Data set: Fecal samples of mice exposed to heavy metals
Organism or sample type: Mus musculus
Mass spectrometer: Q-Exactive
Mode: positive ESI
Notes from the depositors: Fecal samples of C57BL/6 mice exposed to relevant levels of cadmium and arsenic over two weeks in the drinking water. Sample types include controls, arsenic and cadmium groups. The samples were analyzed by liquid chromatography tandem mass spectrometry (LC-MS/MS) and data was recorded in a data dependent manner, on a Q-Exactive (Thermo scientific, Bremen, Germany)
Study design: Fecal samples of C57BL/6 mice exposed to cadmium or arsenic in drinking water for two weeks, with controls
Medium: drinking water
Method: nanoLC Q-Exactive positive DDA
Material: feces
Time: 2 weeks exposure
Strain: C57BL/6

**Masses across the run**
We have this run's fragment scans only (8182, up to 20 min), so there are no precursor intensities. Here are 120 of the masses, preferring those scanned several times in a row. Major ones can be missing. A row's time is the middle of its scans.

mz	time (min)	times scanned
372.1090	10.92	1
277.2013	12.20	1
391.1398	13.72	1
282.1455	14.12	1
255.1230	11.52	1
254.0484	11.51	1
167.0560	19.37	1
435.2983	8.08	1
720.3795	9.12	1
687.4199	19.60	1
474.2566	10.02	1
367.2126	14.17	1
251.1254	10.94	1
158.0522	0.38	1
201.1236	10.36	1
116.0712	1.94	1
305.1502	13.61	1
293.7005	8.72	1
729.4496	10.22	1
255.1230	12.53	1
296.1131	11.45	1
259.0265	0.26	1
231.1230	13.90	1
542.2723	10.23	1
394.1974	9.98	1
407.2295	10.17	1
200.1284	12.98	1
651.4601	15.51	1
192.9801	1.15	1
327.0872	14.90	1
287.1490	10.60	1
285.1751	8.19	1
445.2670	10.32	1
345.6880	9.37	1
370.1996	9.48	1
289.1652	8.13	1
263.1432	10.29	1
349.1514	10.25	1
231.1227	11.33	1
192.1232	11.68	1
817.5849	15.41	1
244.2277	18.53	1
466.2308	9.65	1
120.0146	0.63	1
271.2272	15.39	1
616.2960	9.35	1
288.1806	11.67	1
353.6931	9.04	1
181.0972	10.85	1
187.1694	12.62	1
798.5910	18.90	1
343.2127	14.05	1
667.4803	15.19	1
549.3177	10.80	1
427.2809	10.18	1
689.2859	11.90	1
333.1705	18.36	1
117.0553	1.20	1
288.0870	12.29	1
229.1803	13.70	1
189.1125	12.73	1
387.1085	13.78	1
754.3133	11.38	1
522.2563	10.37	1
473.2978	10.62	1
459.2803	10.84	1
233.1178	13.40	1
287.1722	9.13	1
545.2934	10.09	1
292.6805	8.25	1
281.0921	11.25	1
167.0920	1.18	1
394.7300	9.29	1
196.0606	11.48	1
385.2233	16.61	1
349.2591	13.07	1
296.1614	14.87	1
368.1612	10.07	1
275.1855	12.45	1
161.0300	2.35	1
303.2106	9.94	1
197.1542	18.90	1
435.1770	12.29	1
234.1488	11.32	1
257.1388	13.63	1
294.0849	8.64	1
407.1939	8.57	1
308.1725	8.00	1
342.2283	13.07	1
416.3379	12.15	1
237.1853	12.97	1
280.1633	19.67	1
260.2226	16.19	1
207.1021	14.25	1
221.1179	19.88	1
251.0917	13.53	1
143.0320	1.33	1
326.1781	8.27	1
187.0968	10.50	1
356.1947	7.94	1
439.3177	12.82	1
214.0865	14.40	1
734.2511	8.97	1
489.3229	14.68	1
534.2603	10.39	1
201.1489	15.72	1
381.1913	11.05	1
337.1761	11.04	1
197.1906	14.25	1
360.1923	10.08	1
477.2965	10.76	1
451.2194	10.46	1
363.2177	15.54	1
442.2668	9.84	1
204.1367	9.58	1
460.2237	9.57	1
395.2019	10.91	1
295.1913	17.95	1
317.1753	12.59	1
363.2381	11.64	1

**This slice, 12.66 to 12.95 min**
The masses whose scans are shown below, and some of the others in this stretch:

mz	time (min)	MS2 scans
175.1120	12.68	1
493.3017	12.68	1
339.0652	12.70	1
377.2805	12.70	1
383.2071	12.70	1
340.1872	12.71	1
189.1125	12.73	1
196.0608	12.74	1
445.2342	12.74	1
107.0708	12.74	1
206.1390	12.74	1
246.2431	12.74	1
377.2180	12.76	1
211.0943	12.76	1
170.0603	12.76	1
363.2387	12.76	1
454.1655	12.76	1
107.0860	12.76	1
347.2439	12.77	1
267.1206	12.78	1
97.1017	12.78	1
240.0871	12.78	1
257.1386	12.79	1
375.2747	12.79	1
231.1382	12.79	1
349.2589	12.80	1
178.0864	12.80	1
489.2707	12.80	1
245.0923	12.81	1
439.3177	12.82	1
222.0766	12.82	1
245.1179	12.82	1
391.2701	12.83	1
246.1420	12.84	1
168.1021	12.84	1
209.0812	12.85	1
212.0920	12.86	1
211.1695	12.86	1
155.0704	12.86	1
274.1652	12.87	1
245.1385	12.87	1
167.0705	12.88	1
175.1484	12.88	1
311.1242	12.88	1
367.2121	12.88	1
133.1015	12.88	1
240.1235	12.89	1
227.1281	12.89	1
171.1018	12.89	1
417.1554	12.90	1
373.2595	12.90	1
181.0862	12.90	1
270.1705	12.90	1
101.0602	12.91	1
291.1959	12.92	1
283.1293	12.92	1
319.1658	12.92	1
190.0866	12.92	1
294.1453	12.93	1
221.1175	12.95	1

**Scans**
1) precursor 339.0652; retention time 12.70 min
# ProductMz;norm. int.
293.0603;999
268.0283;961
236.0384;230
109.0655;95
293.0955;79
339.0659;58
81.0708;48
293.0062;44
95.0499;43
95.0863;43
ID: Assigned ions: 293.0603 C13H13N2O4S+, 268.0283 C11H10NO5S+, 236.0384 C11H10NO3S+, 109.0655 C7H9O+. Likely formula C14H14N2O6S ([M+H]+, ion C14H15N2O6S+).

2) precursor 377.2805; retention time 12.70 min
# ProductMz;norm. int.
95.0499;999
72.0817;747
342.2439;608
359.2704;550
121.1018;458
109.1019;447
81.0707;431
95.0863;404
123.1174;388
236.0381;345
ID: Fragments: 359.2704 C22H35N2O2+, 342.2439 C22H32NO2+, 121.1018 C9H13+, 109.1019 C8H13+, 95.0499 C6H7O+, 72.0817 C4H10N+. Likely formula C22H36N2O3 ([M+H]+, ion C22H37N2O3+).

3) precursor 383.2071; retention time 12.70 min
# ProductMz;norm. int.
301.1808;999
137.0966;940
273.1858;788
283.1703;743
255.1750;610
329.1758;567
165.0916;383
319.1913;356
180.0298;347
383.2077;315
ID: Mass differences fit 3 H2O to 329.1758, CH2O2 + H2O to 319.1913.

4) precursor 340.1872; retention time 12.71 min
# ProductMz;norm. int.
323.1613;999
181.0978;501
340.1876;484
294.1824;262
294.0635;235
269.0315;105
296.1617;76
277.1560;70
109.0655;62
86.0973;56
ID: Fragments: 323.1613 C16H23N2O5+, 181.0978 C9H13N2O2+. Likely formula C16H25N3O5 ([M+H]+, ion C16H26N3O5+).

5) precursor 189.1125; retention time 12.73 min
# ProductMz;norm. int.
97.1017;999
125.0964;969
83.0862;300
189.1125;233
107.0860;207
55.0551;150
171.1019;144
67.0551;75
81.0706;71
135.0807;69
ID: Fragments: 171.1019 C9H15O3+, 125.0964 C8H13O+, 107.0860 C8H11+, 97.1017 C7H13+, 83.0862 C6H11+, 55.0551 C4H7+. [M+H]+, C9H16O4, C(CCCCCCC(=O)O)C(=O)O, Azelaic acid [level 2] Shorthand FA 9:1;O2.

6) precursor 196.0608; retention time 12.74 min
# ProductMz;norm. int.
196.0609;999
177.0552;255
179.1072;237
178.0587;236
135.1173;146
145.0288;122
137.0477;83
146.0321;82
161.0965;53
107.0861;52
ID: Ion formula probably C9H10NO4+. The call may need more than this one scan.

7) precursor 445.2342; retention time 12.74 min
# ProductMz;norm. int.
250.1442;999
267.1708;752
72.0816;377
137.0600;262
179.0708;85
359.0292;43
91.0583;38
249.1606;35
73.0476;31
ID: Fragments: 267.1708 C14H23N2O3+, 250.1442 C14H20NO3+. [M+H]+ of C24H32N2O6; best candidate, uncertain: JBIR-94, COc1cc(CCC(=O)NCCCCNC(=O)CCc2ccc(O)c(OC)c2)ccc1O.
Candidates for C24H32N2O6 [M+H]+, with the chance of each: JBIR-94, COc1cc(CCC(=O)NCCCCNC(=O)CCc2ccc(O)c(OC)c2)ccc1O 70% | not listed 30%

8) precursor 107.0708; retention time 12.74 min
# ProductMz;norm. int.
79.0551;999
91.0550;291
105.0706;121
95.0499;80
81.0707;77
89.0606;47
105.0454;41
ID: Composition C4H11O3+; not identified further. This scan alone may not settle the call. Some main peaks are unassigned, so the spectrum may be mixed.

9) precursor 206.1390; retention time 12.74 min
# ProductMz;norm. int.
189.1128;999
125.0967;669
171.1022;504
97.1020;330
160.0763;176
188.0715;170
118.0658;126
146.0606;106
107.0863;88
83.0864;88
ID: Comes out with scan 5, and together they fit one molecule, C9H16O4, as [M+H]+ there and [M+NH4]+ here. So this ion is probably C9H20NO4+.
Candidates for C9H16O4 [M+NH4]+, with the chance of each: Azelaic acid, O=C(O)CCCCCCCC(=O)O 28% | not listed 72%

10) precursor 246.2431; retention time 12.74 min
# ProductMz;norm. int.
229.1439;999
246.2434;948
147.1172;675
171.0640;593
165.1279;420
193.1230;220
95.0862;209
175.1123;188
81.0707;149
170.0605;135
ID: Ion formula probably C14H32NO2+. The call may need more than this one scan. Some main peaks are unassigned, so the spectrum may be mixed.

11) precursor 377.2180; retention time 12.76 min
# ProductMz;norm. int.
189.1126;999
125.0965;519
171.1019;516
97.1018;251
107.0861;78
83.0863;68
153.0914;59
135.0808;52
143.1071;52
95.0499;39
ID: Comes out with scan 5, and the two masses fit one molecule, C9H16O4, as [M+H]+ there and [2M+H]+ here. So this ion is probably C18H33O8+.

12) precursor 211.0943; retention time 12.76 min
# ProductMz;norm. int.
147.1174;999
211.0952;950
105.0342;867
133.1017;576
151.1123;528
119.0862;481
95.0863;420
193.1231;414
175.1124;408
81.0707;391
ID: Comes out with scan 5, and together they fit one molecule, C9H16O4, as [M+H]+ there and [M+Na]+ here. That would make the ion C9H16NaO4+.

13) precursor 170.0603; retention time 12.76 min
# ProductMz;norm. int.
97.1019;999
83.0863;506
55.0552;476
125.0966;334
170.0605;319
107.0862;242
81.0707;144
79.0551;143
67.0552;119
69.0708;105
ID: Ion formula probably C11H8NO+. Possibly formed in the source. Some main peaks are unassigned, so the spectrum may be mixed.

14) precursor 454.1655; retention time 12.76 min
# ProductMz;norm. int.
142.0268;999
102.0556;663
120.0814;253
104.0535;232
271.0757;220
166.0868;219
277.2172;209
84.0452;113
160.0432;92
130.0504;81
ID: Fragment formulas: 120.0814 C8H10N+, 102.0556 C4H8NO2+. Likely formula C20H27N3O7S ([M+H]+, ion C20H28N3O7S+). Class: Polypeptides.
Candidates for C20H27N3O7S [M+H]+, with the chance of each: CSCCC(NC=O)C(=O)NC(CCC(=O)O)C(=O)NC(Cc1ccccc1)C(=O)O (in silico) 21% | not listed 79%

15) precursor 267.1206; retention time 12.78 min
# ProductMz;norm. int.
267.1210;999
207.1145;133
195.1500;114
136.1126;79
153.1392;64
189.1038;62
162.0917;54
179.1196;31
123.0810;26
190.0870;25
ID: Composition C12H20NaO5+; not identified further. This ion alone may not settle the call.

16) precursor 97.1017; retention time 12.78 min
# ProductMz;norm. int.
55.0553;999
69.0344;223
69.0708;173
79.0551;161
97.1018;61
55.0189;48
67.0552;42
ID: Assigned product ions: 69.0708 C5H9+, 67.0552 C5H7+, 55.0553 C4H7+. Composition C7H13+; not identified further.

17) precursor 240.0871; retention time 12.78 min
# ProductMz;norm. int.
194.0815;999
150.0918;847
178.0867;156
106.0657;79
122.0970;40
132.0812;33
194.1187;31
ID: Fragments: 194.0815 C10H12NO3+, 150.0918 C9H12NO+. Likely formula C11H13NO5 ([M+H]+, ion C11H14NO5+).

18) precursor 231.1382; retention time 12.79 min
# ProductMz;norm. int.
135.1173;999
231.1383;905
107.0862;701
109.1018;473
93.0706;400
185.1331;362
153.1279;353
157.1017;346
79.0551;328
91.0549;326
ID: Composition C15H19O2+; not identified further.

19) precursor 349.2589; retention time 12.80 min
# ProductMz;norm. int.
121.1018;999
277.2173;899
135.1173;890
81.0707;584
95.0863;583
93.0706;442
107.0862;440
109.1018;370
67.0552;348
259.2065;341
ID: Fragments: 277.2173 C18H29O2+, 121.1018 C9H13+. Likely formula C18H36O6 ([M+H]+, ion C18H37O6+). Class: Fatty Acyls.
Candidates for C18H36O6 [M+H]+, with the chance of each: 9,10,12,13-Tetrahydroxyoctadecanoic acid, CCCCCC(O)C(O)CC(O)C(O)CCCCCCCC(=O)O 19% | O=C(O)CCCCCCCC(O)CCC(O)C(O)CCCCCO (in silico) 5% | not listed 76%

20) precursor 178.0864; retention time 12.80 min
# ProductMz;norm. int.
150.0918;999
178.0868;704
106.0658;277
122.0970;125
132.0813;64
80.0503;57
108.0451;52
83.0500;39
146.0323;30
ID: Peaks explained: 150.0918 C9H12NO+, 132.0813 C9H10N+, 122.0970 C8H12N+, 106.0658 C7H8N+. Level 3: related to the [M+H]+ ion of 6-Amino-2H-chromen-2-one, Nc1ccc2oc(=O)ccc2c1, with +CH4 (+16.0313 Da). Likely C10H11NO2, observed as [M+H]+. Treat the relationship as a lead only.

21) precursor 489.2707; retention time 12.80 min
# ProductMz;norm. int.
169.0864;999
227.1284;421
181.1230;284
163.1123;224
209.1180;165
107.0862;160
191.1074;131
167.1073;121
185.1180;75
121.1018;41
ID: Assigned product ions: 227.1284 C12H19O4+, 181.1230 C11H17O2+, 169.0864 C9H13O3+, 163.1123 C11H15O+. Composition C24H41O10+; not identified further.

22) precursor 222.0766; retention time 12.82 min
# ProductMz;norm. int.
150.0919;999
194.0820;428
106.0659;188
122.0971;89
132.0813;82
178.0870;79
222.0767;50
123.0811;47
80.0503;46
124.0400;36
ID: Appears at about the same time as scan 17, and the two masses fit one molecule, C11H13NO5, as [M+H]+ there and [M+H-H2O]+ here. The ion is then C11H12NO4+.

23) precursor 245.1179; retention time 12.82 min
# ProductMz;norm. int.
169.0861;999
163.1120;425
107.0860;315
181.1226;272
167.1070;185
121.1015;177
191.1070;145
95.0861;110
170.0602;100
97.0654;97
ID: Peaks explained: 169.0861 C9H13O3+, 163.1120 C11H15O+, 107.0860 C8H11+. Composition C15H17O3+; not identified further.

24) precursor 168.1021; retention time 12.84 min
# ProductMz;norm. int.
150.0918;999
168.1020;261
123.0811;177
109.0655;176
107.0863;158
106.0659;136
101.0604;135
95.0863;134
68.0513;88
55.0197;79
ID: Assigned ions: 150.0918 C9H12NO+, 123.0811 C8H11O+. Likely formula C9H13NO2 ([M+H]+, ion C9H14NO2+).
Candidates for C9H13NO2 [M+H]+, with the chance of each: 5-pyrrol-1-ylpentanoic acid, O=C(O)CCCCn1cccc1 25% | 3-methyl-4-(1H-pyrrol-2-yl)butanoic acid, CC(CC(=O)O)Cc1ccc[nH]1 7% | 3-methyl-4-(1H-pyrrol-3-yl)butanoic acid, CC(CC(=O)O)Cc1cc[nH]c1 5% | 3-methyl-4-pyrrol-1-ylbutanoic acid, CC(CC(=O)O)Cn1cccc1 4% | not listed 59%

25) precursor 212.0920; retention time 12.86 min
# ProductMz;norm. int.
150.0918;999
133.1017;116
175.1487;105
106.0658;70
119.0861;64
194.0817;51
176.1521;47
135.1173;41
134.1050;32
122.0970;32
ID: Fragments: 150.0918 C9H12NO+, 106.0658 C7H8N+. Likely formula C10H13NO4 ([M+H]+, ion C10H14NO4+).
Candidates for C10H13NO4 [M+H]+, with the chance of each: 1-(4-carboxybutyl)pyrrole-2-carboxylic acid, O=C(O)CCCCn1cccc1C(=O)O 41% | not listed 59%

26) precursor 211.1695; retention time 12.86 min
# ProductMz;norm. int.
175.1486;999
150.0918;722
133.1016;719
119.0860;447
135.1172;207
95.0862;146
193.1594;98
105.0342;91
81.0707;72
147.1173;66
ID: Fragments: 175.1486 C13H19+, 135.1172 C10H15+, 133.1016 C10H13+, 95.0862 C7H11+. Likely formula C13H22O2 ([M+H]+, ion C13H23O2+).

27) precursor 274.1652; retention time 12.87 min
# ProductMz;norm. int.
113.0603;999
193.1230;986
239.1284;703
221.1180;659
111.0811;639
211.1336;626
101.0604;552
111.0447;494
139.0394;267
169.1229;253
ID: Fragments: 193.1230 C12H17O2+, 113.0603 C6H9O2+. Likely formula C13H20O5 ([M+NH4]+, ion C13H24NO5+).
Candidates for C13H20O5 [M+NH4]+, with the chance of each: CC1CC(C)(C2OC(=O)C(C)C(O)C2C)OC1=O 37% | CC(=O)C1(C)CC2(O)CC(C)(C(C)=O)OC2(C)O1 8% | not listed 55%

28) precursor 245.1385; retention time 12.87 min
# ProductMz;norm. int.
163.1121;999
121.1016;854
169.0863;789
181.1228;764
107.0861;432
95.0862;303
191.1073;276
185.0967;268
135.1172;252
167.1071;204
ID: Assigned product ions: 181.1228 C11H17O2+, 169.0863 C9H13O3+, 163.1121 C11H15O+, 121.1016 C9H13+. Likely formula C12H20O5 ([M+H]+, ion C12H21O5+).

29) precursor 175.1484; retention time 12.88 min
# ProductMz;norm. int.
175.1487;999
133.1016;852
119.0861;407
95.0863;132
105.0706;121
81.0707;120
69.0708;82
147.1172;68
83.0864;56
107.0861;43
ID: Fragments: 133.1016 C10H13+, 119.0861 C9H11+. Composition C13H19+; not identified further.
Candidates for C13H20O [M+H-H2O]+, with the chance of each: 2,5,5-trimethyl-1,3,6,7-tetrahydronaphthalen-2-ol, CC1(O)CC=C2C(=CCCC2(C)C)C1 12% | CC1=CC2=CC(O)CC(C)(C)C2CC1 (in silico) 3% | not listed 85%

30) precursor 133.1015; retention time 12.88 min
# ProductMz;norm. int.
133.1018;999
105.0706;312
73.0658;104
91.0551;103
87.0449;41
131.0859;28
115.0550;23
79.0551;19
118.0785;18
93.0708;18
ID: Assigned ions: 105.0706 C8H9+, 91.0551 C7H7+. Composition C10H13+; not identified further.

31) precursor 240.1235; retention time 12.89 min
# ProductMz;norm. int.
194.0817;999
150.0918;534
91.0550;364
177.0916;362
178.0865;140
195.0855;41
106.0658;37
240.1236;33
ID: Peaks explained: 194.0817 C10H12NO3+, 177.0916 C11H13O2+, 150.0918 C9H12NO+, 91.0550 C7H7+. Composition C12H18NO4+; not identified further.

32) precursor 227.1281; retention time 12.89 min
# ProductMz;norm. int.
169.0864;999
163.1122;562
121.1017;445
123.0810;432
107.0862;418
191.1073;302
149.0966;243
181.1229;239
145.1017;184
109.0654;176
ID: Fragment formulas: 169.0864 C9H13O3+, 163.1122 C11H15O+, 121.1017 C9H13+. Composition C12H19O4+; not identified further.

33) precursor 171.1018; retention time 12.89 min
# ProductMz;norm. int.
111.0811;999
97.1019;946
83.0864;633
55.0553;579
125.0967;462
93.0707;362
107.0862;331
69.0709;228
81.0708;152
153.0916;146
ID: Composition C9H15O3+; not identified further.

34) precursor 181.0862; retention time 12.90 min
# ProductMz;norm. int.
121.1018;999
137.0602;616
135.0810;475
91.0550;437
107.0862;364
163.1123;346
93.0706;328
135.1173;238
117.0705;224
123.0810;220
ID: Peaks explained: 137.0602 C8H9O2+, 135.0810 C9H11O+, 91.0550 C7H7+. Composition C10H13O3+; not identified further.

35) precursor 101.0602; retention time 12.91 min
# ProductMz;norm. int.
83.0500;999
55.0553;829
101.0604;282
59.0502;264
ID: Peaks explained: 83.0500 C5H7O+, 59.0502 C3H7O+, 55.0553 C4H7+. Composition C5H9O2+; not identified further. Class: Lactones. Possibly formed in the source.

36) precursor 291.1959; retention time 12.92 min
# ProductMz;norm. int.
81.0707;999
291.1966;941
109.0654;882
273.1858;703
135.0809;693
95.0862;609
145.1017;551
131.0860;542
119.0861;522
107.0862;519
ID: Fragments: 273.1858 C18H25O2+, 135.0809 C9H11O+, 109.0654 C7H9O+, 81.0707 C6H9+. The ion is best explained as C18H27O3+.

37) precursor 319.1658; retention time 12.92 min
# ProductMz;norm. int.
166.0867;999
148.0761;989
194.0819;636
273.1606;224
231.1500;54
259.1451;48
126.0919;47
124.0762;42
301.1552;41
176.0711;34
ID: Fragments: 273.1606 C16H21N2O2+, 194.0819 C10H12NO3+, 166.0867 C9H12NO2+, 148.0761 C9H10NO+. Likely formula C17H22N2O4 ([M+H]+, ion C17H23N2O4+).

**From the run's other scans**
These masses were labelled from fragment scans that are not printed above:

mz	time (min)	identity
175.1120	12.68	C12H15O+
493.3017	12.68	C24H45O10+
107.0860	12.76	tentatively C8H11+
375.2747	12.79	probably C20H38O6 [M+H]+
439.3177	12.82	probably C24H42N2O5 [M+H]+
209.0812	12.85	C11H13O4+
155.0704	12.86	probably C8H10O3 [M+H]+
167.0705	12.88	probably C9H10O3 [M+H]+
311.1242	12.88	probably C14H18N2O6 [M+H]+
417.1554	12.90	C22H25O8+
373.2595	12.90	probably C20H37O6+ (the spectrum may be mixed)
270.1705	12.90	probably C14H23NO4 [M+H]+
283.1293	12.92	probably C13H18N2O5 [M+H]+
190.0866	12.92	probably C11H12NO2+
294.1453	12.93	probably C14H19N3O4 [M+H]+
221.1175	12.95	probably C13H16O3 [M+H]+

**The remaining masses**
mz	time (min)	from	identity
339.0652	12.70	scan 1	probably C14H14N2O6S [M+H]+
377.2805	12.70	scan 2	probably C22H36N2O3 [M+H]+
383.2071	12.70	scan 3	unassigned
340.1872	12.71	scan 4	probably C16H25N3O5 [M+H]+
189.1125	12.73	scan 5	putatively Azelaic acid, C9H16O4 [M+H]+
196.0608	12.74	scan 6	tentatively C9H10NO4+
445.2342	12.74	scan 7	tentatively JBIR-94, C24H32N2O6 [M+H]+
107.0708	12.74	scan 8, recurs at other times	probably C4H11O3+ (the spectrum may be mixed) (perhaps background, or a peak's tail)
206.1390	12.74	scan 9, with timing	probably [M+NH4]+ of the molecule that gives 189.1125 (putatively Azelaic acid)
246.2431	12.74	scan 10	tentatively C14H32NO2+ (the spectrum may be mixed)
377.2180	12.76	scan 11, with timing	probably [2M+H]+ of the molecule that gives 189.1125 (putatively Azelaic acid)
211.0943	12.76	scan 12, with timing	probably [M+Na]+ of the molecule that gives 189.1125 (putatively Azelaic acid)
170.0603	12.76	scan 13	tentatively C11H8NO+ (the spectrum may be mixed)
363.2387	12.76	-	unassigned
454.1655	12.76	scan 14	probably C20H27N3O7S [M+H]+
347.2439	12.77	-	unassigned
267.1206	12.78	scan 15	probably C12H20NaO5+
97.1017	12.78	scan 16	C7H13+
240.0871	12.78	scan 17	probably C11H13NO5 [M+H]+
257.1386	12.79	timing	probably [M+H]+ of the molecule that gives 274.1652 (C13H20O5)
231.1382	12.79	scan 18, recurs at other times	C15H19O2+ (perhaps background, or a peak's tail)
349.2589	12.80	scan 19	probably C18H36O6 [M+H]+
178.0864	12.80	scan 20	probably C10H11NO2 [M+H]+
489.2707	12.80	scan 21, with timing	probably [2M+H]+ of the molecule that gives 245.1385 (C12H20O5)
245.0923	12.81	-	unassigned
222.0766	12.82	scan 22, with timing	probably [M+H-H2O]+ of the molecule that gives 240.0871 (C11H13NO5)
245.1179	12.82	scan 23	C15H17O3+
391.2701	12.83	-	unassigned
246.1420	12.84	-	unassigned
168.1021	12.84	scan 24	probably C9H13NO2 [M+H]+
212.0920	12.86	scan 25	probably C10H13NO4 [M+H]+
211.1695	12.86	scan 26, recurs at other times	probably C13H22O2 [M+H]+ (perhaps background, or a peak's tail)
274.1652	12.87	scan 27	probably C13H20O5 [M+NH4]+
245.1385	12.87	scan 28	probably C12H20O5 [M+H]+
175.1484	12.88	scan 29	C13H19+
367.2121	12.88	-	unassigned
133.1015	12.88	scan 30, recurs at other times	C10H13+ (perhaps background, or a peak's tail)
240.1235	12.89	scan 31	C12H18NO4+
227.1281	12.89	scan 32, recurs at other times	C12H19O4+ (perhaps background, or a peak's tail)
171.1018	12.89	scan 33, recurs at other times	C9H15O3+ (perhaps background, or a peak's tail)
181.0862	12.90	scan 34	C10H13O3+
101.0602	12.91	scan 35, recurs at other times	C5H9O2+ (perhaps background, or a peak's tail)
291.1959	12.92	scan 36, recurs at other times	C18H27O3+ (perhaps background, or a peak's tail)
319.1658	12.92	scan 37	probably C17H22N2O4 [M+H]+

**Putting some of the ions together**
- At 12.73 min, 4 masses probably come from one molecule, putatively Azelaic acid (C9H16O4): 189.1125 [M+H]+, 211.0943 [M+Na]+, 206.1390 [M+NH4]+ and 377.2180 [2M+H]+.
- At 12.78 min, 2 masses probably come from one molecule, C11H13NO5: 240.0871 [M+H]+ and 222.0766 [M+H-H2O]+.
- At 12.87 min, 2 masses probably come from one molecule, C13H20O5: 274.1652 [M+NH4]+ and 257.1386 [M+H]+.
- At 12.87 min, 2 masses probably come from one molecule, C12H20O5: 245.1385 [M+H]+ and 489.2707 [2M+H]+.